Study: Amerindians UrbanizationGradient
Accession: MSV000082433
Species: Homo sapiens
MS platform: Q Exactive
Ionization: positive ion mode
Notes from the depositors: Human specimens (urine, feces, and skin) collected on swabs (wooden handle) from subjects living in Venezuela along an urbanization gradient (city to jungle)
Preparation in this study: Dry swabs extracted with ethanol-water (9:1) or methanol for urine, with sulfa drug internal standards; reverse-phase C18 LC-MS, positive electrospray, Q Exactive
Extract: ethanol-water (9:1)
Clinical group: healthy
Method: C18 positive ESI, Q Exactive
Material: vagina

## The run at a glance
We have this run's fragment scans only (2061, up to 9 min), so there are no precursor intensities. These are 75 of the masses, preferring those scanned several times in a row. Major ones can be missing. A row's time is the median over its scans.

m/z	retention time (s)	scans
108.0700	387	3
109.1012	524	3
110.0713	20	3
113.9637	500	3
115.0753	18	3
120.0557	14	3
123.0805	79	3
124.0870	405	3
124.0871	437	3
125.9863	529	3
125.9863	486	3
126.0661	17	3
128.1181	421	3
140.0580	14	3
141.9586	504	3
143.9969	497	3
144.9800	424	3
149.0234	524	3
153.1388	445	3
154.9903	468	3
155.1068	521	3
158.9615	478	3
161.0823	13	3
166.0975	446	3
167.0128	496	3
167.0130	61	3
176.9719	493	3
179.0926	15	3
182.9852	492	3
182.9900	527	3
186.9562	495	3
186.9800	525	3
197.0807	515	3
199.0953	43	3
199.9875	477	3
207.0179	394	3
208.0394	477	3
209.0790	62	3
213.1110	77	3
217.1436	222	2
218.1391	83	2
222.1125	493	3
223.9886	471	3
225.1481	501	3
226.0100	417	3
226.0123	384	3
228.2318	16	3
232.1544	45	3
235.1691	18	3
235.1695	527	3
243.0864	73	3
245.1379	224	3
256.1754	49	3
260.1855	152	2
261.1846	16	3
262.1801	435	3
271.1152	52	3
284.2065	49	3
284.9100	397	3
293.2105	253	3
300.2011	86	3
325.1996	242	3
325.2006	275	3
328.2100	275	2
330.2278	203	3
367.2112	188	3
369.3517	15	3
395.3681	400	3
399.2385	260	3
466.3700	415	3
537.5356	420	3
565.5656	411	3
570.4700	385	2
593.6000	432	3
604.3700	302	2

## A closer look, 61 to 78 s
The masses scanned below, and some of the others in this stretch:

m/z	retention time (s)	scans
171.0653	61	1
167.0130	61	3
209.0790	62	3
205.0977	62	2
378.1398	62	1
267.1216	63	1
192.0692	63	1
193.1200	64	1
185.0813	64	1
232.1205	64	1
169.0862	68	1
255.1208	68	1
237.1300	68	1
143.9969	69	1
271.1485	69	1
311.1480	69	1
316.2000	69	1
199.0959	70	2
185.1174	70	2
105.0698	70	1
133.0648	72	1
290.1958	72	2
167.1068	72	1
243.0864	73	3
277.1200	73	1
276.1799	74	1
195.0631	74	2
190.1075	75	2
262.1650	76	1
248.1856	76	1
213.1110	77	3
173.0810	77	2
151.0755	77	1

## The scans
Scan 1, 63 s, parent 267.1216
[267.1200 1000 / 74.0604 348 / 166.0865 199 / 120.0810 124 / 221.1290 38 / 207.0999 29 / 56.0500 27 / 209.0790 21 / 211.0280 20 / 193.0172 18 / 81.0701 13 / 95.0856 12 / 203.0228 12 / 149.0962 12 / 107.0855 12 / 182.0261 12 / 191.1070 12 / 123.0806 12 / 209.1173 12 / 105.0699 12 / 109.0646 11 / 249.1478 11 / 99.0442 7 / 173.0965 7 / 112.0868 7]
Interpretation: Fragments with one fitting formula: 120.0810 C8H10N+, 74.0604 C3H8NO+, 56.0500 C3H6N+. Commonly read as 120.0810 (phenylalanine immonium), though other structures fit. No confident formula. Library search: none.

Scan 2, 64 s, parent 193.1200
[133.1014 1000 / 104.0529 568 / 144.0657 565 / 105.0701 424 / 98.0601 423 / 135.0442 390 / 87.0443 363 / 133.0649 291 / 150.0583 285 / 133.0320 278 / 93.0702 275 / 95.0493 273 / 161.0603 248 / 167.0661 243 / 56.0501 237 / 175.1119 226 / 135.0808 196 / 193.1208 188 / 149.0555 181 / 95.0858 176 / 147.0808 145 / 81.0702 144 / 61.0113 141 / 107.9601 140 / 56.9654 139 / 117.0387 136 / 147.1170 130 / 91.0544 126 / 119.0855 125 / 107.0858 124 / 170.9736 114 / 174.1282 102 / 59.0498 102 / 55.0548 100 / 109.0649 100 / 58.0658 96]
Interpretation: Fragments with one fitting formula: 119.0855 C9H11+, 95.0858 C7H11+, 87.0443 C4H7O2+, 81.0702 C6H9+, 59.0498 C3H7O+, 58.0658 C3H8N+, 56.0501 C3H6N+, 55.0548 C4H7+. No confident formula. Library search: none.

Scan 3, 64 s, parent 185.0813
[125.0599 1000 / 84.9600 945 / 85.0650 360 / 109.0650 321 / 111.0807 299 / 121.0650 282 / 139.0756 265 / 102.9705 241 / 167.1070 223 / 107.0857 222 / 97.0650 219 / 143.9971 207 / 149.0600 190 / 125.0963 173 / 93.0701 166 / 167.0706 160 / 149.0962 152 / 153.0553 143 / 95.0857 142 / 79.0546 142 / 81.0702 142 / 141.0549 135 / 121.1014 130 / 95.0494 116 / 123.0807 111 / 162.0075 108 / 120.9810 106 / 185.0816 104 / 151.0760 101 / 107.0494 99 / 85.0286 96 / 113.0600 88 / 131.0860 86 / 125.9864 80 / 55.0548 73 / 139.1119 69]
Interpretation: Ion C9H13O4+, likely [M+H]+ of C9H12O4; structure open.
Assigned peaks:
  m/z 185.0816 C9H13O4+ (precursor)
  m/z 167.0706 C9H11O3+ (H2O lost)
  m/z 153.0553 C8H9O3+ (CH4O lost)
  m/z 149.0600 C9H9O2+ (2 H2O lost)
  m/z 141.0549 C7H9O3+ (C2H4O lost)
  m/z 139.0756 C8H11O2+ (CH2O2 lost)
  m/z 125.0599 C7H9O2+ (C2H4O2 lost)
  m/z 121.0650 C8H9O+ (CH2O2 + H2O lost)
  m/z 113.0600 C6H9O2+ (C3H4O2 lost)
  m/z 111.0807 C7H11O+ (C2H2O3 lost)
  m/z 109.0650 C7H9O+ (C2H4O3 lost)
  m/z 107.0857 C8H11+ (CH2O4 lost)
  m/z 107.0494 C7H7O+ (C2H6O3 lost)
  m/z 97.0650 C6H9O+ (C3H4O3 lost)
  m/z 95.0857 C7H11+ (C2H2O4 lost)
  m/z 95.0494 C6H7O+ (C3H6O3 lost)
  m/z 93.0701 C7H9+ (C2H4O4 lost)
  m/z 85.0650 C5H9O+
  m/z 85.0286 C4H5O2+
  m/z 81.0702 C6H9+
  m/z 79.0546 C6H7+
  m/z 55.0548 C4H7+

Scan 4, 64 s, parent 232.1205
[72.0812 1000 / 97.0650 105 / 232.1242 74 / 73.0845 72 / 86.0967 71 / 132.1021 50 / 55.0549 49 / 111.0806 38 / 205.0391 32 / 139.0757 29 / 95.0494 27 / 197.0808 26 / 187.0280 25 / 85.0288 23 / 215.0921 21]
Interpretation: Fragments with one fitting formula: 97.0650 C6H9O+, 86.0967 C5H12N+, 72.0812 C4H10N+. No confident formula. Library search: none.

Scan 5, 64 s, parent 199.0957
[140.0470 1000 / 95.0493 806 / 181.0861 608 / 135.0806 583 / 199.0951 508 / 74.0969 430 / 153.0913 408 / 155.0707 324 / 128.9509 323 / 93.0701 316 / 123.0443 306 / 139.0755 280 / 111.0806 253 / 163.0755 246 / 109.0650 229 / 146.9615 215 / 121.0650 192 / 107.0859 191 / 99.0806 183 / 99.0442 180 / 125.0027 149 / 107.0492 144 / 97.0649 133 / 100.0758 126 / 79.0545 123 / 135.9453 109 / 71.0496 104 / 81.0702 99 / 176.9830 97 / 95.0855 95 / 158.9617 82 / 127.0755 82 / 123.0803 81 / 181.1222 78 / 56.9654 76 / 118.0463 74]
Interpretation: Neutral losses: H2O to 181.0861, 2 H2O to 163.0755, CH2O2 to 153.0913, C2H4O2 to 139.0755. Fragments with one fitting formula: 155.0707 C8H11O3+, 127.0755 C7H11O2+, 123.0443 C7H7O2+, 121.0650 C8H9O+, 111.0806 C7H11O+, 109.0650 C7H9O+, 107.0859 C8H11+, 107.0492 C7H7O+, 99.0806 C6H11O+, 99.0442 C5H7O2+, 97.0649 C6H9O+, 95.0855 C7H11+, 95.0493 C6H7O+, 93.0701 C7H9+, 81.0702 C6H9+, 79.0545 C6H7+, 71.0496 C4H7O+. No confident formula. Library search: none.

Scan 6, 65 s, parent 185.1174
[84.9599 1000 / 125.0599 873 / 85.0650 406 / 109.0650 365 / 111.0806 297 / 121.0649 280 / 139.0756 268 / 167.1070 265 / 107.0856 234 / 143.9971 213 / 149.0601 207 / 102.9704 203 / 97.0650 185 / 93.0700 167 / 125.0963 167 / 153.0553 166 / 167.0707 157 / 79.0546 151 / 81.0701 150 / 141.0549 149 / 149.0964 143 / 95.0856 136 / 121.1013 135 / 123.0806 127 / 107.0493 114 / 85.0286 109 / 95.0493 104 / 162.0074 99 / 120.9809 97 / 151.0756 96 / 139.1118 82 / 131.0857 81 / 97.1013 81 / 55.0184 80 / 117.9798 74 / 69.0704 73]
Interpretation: Ion C10H17O3+, likely [M+H]+ of C10H16O3; structure open.
Assigned peaks:
  m/z 167.1070 C10H15O2+ (H2O lost)
  m/z 151.0756 C9H11O2+
  m/z 149.0964 C10H13O+ (2 H2O lost)
  m/z 141.0549 C7H9O3+ (C3H8 lost)
  m/z 139.1118 C9H15O+ (CH2O2 lost)
  m/z 139.0756 C8H11O2+ (C2H6O lost)
  m/z 131.0857 C10H11+ (3 H2O lost)
  m/z 125.0599 C7H9O2+ (C3H8O lost)
  m/z 121.0649 C8H9O+
  m/z 111.0806 C7H11O+ (C3H6O2 lost)
  m/z 109.0650 C7H9O+ (C3H8O2 lost)
  m/z 107.0856 C8H11+ (C2H6O3 lost)
  m/z 107.0493 C7H7O+
  m/z 97.1013 C7H13+ (C3H4O3 lost)
  m/z 97.0650 C6H9O+ (C4H8O2 lost)
  m/z 95.0856 C7H11+ (C3H6O3 lost)
  m/z 95.0493 C6H7O+ (C4H10O2 lost)
  m/z 93.0700 C7H9+ (C3H8O3 lost)
  m/z 85.0650 C5H9O+
  m/z 85.0286 C4H5O2+
  m/z 81.0701 C6H9+
  m/z 79.0546 C6H7+
  m/z 69.0704 C5H9+
  m/z 55.0184 C3H3O+

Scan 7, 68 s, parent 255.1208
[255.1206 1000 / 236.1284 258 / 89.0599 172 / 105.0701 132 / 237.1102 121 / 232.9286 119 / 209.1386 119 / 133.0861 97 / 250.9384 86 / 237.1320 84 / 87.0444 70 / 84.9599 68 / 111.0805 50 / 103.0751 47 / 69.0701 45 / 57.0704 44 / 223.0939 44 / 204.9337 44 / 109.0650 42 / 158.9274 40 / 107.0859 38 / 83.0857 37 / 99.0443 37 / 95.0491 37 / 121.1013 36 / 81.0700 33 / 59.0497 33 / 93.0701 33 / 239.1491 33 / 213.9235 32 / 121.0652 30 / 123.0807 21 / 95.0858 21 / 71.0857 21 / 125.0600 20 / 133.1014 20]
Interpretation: Ion formula probably C11H20NaO5+.
Assigned peaks:
  m/z 255.1206 C11H20NaO5+ (precursor)
  m/z 237.1102 C11H18NaO4+ (H2O lost)
  m/z 223.0939 C10H16NaO4+ (CH4O lost)
  m/z 133.1014 C10H13+
  m/z 133.0861 C6H13O3+
  m/z 125.0600 C7H9O2+
  m/z 121.0652 C8H9O+
  m/z 111.0805 C7H11O+
  m/z 109.0650 C7H9O+
  m/z 107.0859 C8H11+
  m/z 105.0701 C8H9+
  m/z 103.0751 C5H11O2+
  m/z 99.0443 C5H7O2+
  m/z 95.0858 C7H11+
  m/z 95.0491 C6H7O+
  m/z 93.0701 C7H9+
  m/z 89.0599 C4H9O2+
  m/z 87.0444 C4H7O2+
  m/z 83.0857 C6H11+
  m/z 81.0700 C6H9+
  m/z 71.0857 C5H11+
  m/z 69.0701 C5H9+
  m/z 59.0497 C3H7O+
  m/z 57.0704 C4H9+

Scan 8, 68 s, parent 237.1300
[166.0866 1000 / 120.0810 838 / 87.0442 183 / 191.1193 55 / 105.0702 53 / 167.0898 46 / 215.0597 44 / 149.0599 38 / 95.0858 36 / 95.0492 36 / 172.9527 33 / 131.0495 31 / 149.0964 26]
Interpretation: Fragments with one fitting formula: 105.0702 C8H9+. No confident formula. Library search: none.

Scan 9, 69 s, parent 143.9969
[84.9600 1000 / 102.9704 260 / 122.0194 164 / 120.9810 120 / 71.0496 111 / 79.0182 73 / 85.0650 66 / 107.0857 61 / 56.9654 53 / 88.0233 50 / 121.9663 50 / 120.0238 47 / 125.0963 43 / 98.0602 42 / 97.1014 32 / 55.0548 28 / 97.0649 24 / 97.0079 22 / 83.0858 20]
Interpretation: Reads as inorganic or metal-containing ion.

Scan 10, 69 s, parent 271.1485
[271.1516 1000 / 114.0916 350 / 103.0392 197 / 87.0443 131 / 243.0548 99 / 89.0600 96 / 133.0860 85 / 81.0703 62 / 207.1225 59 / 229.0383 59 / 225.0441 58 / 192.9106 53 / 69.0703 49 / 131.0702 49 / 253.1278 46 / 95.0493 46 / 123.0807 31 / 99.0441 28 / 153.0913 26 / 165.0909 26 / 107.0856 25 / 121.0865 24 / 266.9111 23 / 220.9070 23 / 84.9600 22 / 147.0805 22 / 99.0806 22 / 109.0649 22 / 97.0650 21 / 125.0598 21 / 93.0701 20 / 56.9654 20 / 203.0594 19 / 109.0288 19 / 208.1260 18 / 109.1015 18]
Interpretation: Fragments with one fitting formula: 133.0860 C6H13O3+, 125.0598 C7H9O2+, 114.0916 C6H12NO+, 109.1015 C8H13+, 109.0649 C7H9O+, 109.0288 C6H5O2+, 107.0856 C8H11+, 99.0806 C6H11O+, 99.0441 C5H7O2+, 97.0650 C6H9O+, 95.0493 C6H7O+, 93.0701 C7H9+, 89.0600 C4H9O2+, 87.0443 C4H7O2+, 81.0703 C6H9+, 69.0703 C5H9+. Commonly read as 133.0860 (polyethylene glycol unit), 89.0600 (polyethylene glycol unit), though other structures fit. No confident formula. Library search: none.

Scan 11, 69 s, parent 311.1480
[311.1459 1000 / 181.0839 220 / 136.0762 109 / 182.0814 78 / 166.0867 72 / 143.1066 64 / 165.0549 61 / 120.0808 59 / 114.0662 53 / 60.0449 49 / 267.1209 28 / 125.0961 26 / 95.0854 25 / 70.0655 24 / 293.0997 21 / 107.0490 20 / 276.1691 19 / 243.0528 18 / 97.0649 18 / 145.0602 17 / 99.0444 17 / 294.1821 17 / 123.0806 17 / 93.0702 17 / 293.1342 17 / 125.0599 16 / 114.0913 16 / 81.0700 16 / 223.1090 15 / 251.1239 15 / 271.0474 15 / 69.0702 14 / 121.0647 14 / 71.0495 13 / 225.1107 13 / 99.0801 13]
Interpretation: Fragments with one fitting formula: 145.0602 C5H9N2O3+, 136.0762 C8H10NO+, 125.0599 C7H9O2+, 120.0808 C8H10N+, 114.0913 C6H12NO+, 114.0662 C4H8N3O+, 99.0444 C5H7O2+, 97.0649 C6H9O+, 95.0854 C7H11+, 93.0702 C7H9+, 81.0700 C6H9+, 71.0495 C4H7O+, 70.0655 C4H8N+, 69.0702 C5H9+, 60.0449 C2H6NO+. Commonly read as 136.0762 (tyrosine immonium), 120.0808 (phenylalanine immonium), though other structures fit. No confident formula. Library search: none.

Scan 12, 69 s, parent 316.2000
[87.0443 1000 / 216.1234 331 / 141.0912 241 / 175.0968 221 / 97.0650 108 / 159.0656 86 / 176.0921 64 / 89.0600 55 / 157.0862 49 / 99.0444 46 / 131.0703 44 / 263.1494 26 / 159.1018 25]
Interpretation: Fragments with one fitting formula: 141.0912 C8H13O2+, 97.0650 C6H9O+, 89.0600 C4H9O2+, 87.0443 C4H7O2+. No confident formula. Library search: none.

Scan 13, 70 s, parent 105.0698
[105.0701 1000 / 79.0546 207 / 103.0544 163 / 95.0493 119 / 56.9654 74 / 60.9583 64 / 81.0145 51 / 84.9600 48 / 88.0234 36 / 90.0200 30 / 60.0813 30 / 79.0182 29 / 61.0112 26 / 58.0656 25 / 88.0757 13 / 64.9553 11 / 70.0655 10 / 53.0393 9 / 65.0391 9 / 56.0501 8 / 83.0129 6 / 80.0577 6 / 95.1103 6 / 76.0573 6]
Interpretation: Ion formula C8H9+; adduct and structure open.

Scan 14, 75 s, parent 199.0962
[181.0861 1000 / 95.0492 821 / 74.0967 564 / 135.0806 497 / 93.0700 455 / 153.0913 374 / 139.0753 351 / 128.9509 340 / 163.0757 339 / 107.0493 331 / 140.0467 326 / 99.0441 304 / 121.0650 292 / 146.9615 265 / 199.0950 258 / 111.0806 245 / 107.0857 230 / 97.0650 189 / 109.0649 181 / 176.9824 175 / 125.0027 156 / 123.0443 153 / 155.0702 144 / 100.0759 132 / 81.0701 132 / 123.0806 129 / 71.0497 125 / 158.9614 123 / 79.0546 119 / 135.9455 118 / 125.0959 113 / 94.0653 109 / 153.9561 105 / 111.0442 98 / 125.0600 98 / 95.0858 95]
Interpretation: Ion C10H15O4+, likely [M+H]+ of C10H14O4; structure open. A better scan would help confirm this.
Assigned peaks:
  m/z 199.0950 C10H15O4+ (precursor)
  m/z 181.0861 C10H13O3+ (H2O lost)
  m/z 163.0757 C10H11O2+ (2 H2O lost)
  m/z 155.0702 C8H11O3+ (C2H4O lost)
  m/z 153.0913 C9H13O2+ (CH2O2 lost)
  m/z 140.0467 C7H8O3+•
  m/z 139.0753 C8H11O2+ (C2H4O2 lost)
  m/z 125.0600 C7H9O2+ (C3H6O2 lost)
  m/z 123.0443 C7H7O2+ (C3H8O2 lost)
  m/z 121.0650 C8H9O+ (C2H6O3 lost)
  m/z 111.0806 C7H11O+ (C3H4O3 lost)
  m/z 111.0442 C6H7O2+ (C4H8O2 lost)
  m/z 109.0649 C7H9O+ (C3H6O3 lost)
  m/z 107.0857 C8H11+ (C2H4O4 lost)
  m/z 107.0493 C7H7O+ (C3H8O3 lost)
  m/z 99.0441 C5H7O2+
  m/z 97.0650 C6H9O+
  m/z 95.0858 C7H11+
  m/z 95.0492 C6H7O+
  m/z 93.0700 C7H9+
  m/z 81.0701 C6H9+
  m/z 79.0546 C6H7+
  m/z 71.0497 C4H7O+
Possible structures for C10H14O4 [M+H]+ (probability):
  1-(2-methyl-5-oxooxolan-2-yl)pentane-1,4-dione, CC(=O)CCC(=O)C1(C)CCC(=O)O1: 21%
  something else: 79%

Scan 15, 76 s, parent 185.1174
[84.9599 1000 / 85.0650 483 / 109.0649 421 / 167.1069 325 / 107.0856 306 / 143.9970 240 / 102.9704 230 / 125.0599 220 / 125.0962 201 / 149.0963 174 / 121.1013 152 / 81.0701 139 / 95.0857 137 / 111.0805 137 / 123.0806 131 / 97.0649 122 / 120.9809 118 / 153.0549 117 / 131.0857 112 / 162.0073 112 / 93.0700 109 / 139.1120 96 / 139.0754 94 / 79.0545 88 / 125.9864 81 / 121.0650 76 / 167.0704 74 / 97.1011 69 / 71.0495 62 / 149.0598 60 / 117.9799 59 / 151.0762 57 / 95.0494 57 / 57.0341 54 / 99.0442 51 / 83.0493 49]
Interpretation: Ion C10H17O3+, likely [M+H]+ of C10H16O3; structure open.
Assigned peaks:
  m/z 167.1069 C10H15O2+ (H2O lost)
  m/z 151.0762 C9H11O2+
  m/z 149.0963 C10H13O+ (2 H2O lost)
  m/z 139.1120 C9H15O+ (CH2O2 lost)
  m/z 139.0754 C8H11O2+ (C2H6O lost)
  m/z 131.0857 C10H11+ (3 H2O lost)
  m/z 125.0599 C7H9O2+ (C3H8O lost)
  m/z 121.0650 C8H9O+
  m/z 111.0805 C7H11O+ (C3H6O2 lost)
  m/z 109.0649 C7H9O+ (C3H8O2 lost)
  m/z 107.0856 C8H11+ (C2H6O3 lost)
  m/z 99.0442 C5H7O2+ (C5H10O lost)
  m/z 97.1011 C7H13+ (C3H4O3 lost)
  m/z 97.0649 C6H9O+ (C4H8O2 lost)
  m/z 95.0857 C7H11+ (C3H6O3 lost)
  m/z 95.0494 C6H7O+ (C4H10O2 lost)
  m/z 93.0700 C7H9+ (C3H8O3 lost)
  m/z 85.0650 C5H9O+
  m/z 83.0493 C5H7O+
  m/z 81.0701 C6H9+
  m/z 79.0545 C6H7+
  m/z 71.0495 C4H7O+
  m/z 57.0341 C3H5O+

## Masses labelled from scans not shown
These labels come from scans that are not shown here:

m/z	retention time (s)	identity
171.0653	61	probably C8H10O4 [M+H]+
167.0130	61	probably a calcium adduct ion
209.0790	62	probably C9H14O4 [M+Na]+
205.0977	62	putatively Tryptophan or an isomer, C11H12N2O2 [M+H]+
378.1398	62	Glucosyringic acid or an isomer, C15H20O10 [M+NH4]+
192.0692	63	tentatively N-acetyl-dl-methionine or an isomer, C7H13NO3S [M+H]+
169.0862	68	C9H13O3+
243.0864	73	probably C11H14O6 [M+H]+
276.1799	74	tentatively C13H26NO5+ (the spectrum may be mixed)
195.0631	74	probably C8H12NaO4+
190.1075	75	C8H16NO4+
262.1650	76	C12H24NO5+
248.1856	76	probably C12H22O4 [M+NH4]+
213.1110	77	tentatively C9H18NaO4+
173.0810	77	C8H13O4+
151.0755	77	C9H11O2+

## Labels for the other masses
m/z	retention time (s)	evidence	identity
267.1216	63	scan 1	unknown
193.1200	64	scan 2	unknown
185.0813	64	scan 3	probably C9H12O4 [M+H]+
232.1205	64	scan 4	unknown
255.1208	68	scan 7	tentatively C11H20NaO5+
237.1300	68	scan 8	unknown
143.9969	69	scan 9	probably an inorganic or metal-containing ion
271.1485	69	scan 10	unknown
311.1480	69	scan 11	unknown
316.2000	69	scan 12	unknown
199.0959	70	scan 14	probably C10H14O4 [M+H]+
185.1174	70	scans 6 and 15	probably C10H16O3 [M+H]+
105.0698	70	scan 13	probably C8H9+
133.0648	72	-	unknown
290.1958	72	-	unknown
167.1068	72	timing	probably [M+H-H2O]+ of the molecule that gives 185.1174 (C10H16O3)
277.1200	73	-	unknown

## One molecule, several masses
- At 70 s, 2 masses probably come from one molecule, C10H16O3: 185.1174 [M+H]+ and 167.1068 [M+H-H2O]+.